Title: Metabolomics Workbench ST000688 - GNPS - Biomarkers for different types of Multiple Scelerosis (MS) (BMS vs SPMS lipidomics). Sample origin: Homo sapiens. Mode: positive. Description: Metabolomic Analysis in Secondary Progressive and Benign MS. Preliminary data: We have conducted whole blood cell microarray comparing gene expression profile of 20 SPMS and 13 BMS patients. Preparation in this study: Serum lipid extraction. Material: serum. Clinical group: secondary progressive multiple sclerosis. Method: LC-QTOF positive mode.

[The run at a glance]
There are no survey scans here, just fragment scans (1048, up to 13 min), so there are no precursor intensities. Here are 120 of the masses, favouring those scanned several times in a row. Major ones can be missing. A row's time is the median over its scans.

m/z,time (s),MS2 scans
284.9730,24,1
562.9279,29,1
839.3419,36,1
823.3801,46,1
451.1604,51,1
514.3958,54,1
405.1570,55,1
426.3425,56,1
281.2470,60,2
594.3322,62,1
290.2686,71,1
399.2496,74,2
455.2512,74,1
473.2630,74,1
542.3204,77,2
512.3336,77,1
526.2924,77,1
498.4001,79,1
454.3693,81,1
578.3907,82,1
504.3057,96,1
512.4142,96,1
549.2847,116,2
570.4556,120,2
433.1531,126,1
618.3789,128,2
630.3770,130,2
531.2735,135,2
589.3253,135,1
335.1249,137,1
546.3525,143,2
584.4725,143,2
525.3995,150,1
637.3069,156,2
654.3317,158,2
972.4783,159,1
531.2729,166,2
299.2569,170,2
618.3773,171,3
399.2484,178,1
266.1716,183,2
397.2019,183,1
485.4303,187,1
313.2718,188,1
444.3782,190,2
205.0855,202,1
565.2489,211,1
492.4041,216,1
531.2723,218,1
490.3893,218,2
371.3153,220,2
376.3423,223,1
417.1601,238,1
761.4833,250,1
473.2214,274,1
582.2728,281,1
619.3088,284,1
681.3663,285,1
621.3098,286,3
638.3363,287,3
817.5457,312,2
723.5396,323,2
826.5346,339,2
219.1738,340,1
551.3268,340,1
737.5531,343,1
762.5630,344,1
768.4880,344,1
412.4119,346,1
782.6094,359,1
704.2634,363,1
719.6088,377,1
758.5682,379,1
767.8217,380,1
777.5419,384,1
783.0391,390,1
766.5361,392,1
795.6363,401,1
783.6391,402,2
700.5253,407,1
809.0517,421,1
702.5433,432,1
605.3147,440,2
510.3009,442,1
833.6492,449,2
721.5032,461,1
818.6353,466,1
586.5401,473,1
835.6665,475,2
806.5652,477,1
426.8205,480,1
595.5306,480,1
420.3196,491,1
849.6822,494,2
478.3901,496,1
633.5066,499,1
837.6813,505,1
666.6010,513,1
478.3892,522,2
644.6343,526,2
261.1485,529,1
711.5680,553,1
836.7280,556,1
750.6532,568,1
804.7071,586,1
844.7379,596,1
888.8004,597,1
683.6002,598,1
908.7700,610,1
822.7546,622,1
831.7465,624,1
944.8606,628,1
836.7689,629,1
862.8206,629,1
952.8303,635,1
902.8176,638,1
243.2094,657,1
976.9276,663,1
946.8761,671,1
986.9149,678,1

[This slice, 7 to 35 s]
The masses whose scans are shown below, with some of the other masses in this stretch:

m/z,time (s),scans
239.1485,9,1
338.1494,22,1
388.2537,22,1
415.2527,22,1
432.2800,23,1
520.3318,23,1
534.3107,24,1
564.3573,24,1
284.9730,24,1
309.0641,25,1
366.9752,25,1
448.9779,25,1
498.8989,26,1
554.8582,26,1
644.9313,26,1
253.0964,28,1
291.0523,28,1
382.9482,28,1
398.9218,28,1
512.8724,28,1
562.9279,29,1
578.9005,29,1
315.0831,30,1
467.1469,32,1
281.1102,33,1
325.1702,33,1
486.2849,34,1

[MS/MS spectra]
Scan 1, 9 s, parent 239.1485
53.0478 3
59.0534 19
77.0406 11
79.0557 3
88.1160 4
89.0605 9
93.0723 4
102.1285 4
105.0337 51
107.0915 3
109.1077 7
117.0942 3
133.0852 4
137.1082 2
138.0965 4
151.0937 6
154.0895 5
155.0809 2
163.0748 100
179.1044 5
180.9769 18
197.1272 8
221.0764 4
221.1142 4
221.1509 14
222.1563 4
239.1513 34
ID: Ion formula probably C10H23O6+. The call may need more than this one scan. Some main peaks are unassigned, so the spectrum may be mixed.

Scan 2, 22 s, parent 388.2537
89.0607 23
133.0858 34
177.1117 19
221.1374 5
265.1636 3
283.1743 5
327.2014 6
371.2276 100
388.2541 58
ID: [M+NH4]+ of C16H34O9: Octaethylene glycol, OCCOCCOCCOCCOCCOCCOCCOCCO.
Possible structures for C16H34O9 [M+NH4]+ (probability): Octaethylene glycol, OCCOCCOCCOCCOCCOCCOCCOCCO, p=0.92; something else, p=0.08
Fragment ions: 89.0607: C4H9O2+ from *CCOCCO; 133.0858: C6H13O3+ from *CCOCCOCCO; 177.1117: C8H17O4+ from *CCOCCOCCOCCO; 283.1743: C12H27O7+ from *OCCOCCOCCOCCOCCOCCO; 327.2014: C14H31O8+ from *OCCOCCOCCOCCOCCOCCOCCO; 371.2276: C16H35O9+ loss of NH3; 388.2541: C16H38NO9+ (precursor)

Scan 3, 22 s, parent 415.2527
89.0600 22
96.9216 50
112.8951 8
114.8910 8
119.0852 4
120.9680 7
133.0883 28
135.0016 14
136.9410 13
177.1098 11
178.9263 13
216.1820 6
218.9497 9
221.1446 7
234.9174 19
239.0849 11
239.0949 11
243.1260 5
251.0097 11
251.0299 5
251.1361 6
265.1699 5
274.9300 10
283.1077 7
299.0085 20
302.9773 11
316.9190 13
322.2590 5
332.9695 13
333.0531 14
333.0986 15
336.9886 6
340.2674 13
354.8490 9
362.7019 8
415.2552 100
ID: Ion formula probably C18H39O10+.

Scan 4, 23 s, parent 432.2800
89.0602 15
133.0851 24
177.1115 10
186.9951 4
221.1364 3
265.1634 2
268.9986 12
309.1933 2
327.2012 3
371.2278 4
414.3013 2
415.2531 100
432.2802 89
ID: Likely Nonaethylene glycol, OCCOCCOCCOCCOCCOCCOCCOCCOCCO (C18H38O10, [M+NH4]+).
Possible structures for C18H38O10 [M+NH4]+ (probability): Nonaethylene glycol, OCCOCCOCCOCCOCCOCCOCCOCCOCCO, p=0.85; something else, p=0.15
Fragment ions: 89.0602: C4H9O2+ from *CCOCCO; 133.0851: C6H13O3+ from *CCOCCOCCO; 177.1115: C8H17O4+ from *CCOCCOCCOCCO; 415.2531: C18H39O10+ loss of NH3; 432.2802: C18H42NO10+ (precursor)

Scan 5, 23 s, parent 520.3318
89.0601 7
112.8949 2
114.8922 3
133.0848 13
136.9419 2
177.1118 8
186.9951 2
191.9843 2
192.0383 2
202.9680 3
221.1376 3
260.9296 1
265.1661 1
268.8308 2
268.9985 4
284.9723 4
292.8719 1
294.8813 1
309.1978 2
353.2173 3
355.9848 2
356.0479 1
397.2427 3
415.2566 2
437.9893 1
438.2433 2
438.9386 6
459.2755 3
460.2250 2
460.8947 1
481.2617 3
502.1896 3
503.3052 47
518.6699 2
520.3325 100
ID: Likely undecaethylene glycol, OCCOCCOCCOCCOCCOCCOCCOCCOCCOCCOCCO (C22H46O12, [M+NH4]+).
Possible structures for C22H46O12 [M+NH4]+ (probability): undecaethylene glycol, OCCOCCOCCOCCOCCOCCOCCOCCOCCOCCOCCO, p=0.73; something else, p=0.27
Fragment ions: 89.0601: C4H9O2+ from *CCOCCO; 133.0848: C6H13O3+ from *CCOCCOCCO; 177.1118: C8H17O4+ from *CCOCCOCCOCCO; 221.1376: C10H21O5+ from *CCOCCOCCOCCOCCO; 503.3052: C22H47O12+ loss of NH3; 520.3325: C22H50NO12+ (precursor)

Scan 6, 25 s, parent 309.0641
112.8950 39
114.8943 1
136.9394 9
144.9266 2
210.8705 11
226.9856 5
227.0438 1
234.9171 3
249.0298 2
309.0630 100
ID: Likely inorganic or metal-containing ion.

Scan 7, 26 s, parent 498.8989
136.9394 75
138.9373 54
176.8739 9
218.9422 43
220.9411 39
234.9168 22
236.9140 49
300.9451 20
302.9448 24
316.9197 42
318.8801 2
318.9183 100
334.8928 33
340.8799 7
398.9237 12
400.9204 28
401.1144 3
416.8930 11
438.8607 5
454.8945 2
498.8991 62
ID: Likely salt cluster ion.

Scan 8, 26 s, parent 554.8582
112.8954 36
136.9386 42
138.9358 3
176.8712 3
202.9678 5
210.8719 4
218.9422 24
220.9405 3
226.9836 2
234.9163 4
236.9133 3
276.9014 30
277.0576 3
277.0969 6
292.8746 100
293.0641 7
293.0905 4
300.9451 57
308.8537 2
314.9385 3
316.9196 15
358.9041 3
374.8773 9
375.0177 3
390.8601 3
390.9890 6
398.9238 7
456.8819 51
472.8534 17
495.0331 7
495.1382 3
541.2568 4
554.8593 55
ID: Likely inorganic or metal-containing ion.

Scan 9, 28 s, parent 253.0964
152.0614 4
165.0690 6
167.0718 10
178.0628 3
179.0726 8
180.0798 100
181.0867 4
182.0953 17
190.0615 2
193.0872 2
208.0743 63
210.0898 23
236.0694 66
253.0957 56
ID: C15H13N2O2+; most likely C15H12N2O2 as [M+H]+. No structure assigned. Class: Benzazepines.
Fragment ions: 165.0690: C13H9+ loss of C2H4N2O2; 167.0718: C12H9N+•; 180.0798: C13H10N+ loss of C2H3NO2; 182.0953: C13H12N+ loss of C2HNO2; 208.0743: C14H10NO+ loss of CH3NO; 210.0898: C14H12NO+ loss of HNCO; 236.0694: C15H10NO2+ loss of NH3; 253.0957: C15H13N2O2+ (precursor)

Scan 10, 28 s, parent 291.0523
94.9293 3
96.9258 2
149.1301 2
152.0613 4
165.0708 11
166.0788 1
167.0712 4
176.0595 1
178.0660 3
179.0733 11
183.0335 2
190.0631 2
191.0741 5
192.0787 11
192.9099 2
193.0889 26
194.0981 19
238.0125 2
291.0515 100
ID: Comes out with scan 9, and together they fit one molecule, C15H12N2O2, as [M+H]+ there and [M+K]+ here. So this ion is probably C15H12KN2O2+.
Fragment ions: 152.0613: C12H8+•; 165.0708: C13H9+; 178.0660: C13H8N+; 179.0733: C13H9N+•; 191.0741: C14H9N+•; 193.0889: C14H11N+•; 291.0515: C15H12KN2O2+ (precursor)

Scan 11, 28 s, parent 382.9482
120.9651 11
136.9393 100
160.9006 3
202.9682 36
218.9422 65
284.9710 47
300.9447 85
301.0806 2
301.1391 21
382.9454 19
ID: Likely inorganic or metal-containing ion.

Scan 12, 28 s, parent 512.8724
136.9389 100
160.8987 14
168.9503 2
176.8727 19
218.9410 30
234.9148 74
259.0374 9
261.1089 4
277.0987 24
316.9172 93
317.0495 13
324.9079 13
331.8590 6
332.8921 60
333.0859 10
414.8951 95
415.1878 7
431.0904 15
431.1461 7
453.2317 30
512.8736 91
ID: Likely inorganic or metal-containing ion.

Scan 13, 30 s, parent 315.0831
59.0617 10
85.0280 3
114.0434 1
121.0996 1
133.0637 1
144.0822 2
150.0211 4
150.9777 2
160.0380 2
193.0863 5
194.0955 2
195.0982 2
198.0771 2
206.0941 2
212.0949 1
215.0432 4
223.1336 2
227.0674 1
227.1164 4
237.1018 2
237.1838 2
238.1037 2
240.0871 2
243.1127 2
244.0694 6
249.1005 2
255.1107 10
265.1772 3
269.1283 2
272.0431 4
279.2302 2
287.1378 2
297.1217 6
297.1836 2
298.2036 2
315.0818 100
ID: Low-mass fragments fit 85.0280 C4H5O2+. Formula: undetermined. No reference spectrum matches.

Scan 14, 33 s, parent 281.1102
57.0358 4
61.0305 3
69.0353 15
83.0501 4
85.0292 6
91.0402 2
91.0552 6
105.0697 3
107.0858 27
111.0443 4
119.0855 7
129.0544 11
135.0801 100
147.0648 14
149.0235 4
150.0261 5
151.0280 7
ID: C13H17N2O5+; most likely C13H16N2O5 as [M+H]+. No structure assigned.
Fragment ions: 83.0501: C5H7O+; 85.0292: C4H5O2+; 91.0552: C7H7+; 107.0858: C8H11+; 111.0443: C6H7O2+; 119.0855: C9H11+; 129.0544: C6H9O3+; 135.0801: C9H11O+; 147.0648: C6H11O4+; 149.0235: C8H5O3+

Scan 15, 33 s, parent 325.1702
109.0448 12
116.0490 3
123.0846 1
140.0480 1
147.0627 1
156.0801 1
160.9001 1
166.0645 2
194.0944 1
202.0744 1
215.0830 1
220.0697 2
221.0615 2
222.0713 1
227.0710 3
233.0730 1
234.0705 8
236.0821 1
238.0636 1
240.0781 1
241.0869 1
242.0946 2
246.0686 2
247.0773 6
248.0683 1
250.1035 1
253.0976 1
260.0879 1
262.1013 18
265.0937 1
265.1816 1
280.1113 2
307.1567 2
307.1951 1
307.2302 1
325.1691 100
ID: Neutral formula C20H21FN2O ([M+H]+); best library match Citalopram, SMILES CN(C)CCCC1(c2ccc(F)cc2)OCc2cc(C#N)ccc21.
Fragment ions: 109.0448: C7H6F+ fluorobenzyl; 116.0490: C8H6N+; 156.0801: C11H10N+; 166.0645: C12H8N+; 222.0713: C15H9FN+; 250.1035: C17H13FN+ loss of C3H9NO; 262.1013: C18H13FN+; 280.1113: C18H15FNO+ loss of C2H7N; 325.1691: C20H22FN2O+ (precursor)

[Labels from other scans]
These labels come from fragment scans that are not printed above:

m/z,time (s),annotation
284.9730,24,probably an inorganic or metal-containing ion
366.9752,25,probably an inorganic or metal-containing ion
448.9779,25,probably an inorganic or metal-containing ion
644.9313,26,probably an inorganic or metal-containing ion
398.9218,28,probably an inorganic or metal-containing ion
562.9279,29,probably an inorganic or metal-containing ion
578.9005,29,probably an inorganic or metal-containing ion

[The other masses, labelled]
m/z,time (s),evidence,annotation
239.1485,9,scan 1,tentatively C10H23O6+ (the spectrum may be mixed)
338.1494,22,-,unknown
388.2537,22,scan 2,"Octaethylene glycol, C16H34O9 [M+NH4]+, usually a lab contaminant"
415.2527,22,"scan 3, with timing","probably [M+H]+ of the molecule that gives 432.2800 (likely Nonaethylene glycol), usually a lab contaminant"
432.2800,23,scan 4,"likely Nonaethylene glycol, C18H38O10 [M+NH4]+, usually a lab contaminant"
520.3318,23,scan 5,"likely undecaethylene glycol, C22H46O12 [M+NH4]+, usually a lab contaminant"
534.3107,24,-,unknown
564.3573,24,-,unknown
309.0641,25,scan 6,probably an inorganic or metal-containing ion
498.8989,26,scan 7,probably a salt cluster ion
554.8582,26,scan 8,probably an inorganic or metal-containing ion
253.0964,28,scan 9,probably C15H12N2O2 [M+H]+
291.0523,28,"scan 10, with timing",probably [M+K]+ of the molecule that gives 253.0964 (C15H12N2O2)
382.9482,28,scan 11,probably an inorganic or metal-containing ion
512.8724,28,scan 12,probably an inorganic or metal-containing ion
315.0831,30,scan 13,unknown
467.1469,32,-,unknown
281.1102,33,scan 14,probably C13H16N2O5 [M+H]+
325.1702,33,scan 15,"putatively Citalopram, C20H21FN2O [M+H]+"
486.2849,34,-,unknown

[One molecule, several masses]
- At 23 s, 2 masses probably come from one molecule, likely Nonaethylene glycol (C18H38O10), usually a lab contaminant: 432.2800 [M+NH4]+ and 415.2527 [M+H]+.
- At 28 s, 2 masses probably come from one molecule, C15H12N2O2: 253.0964 [M+H]+ and 291.0523 [M+K]+.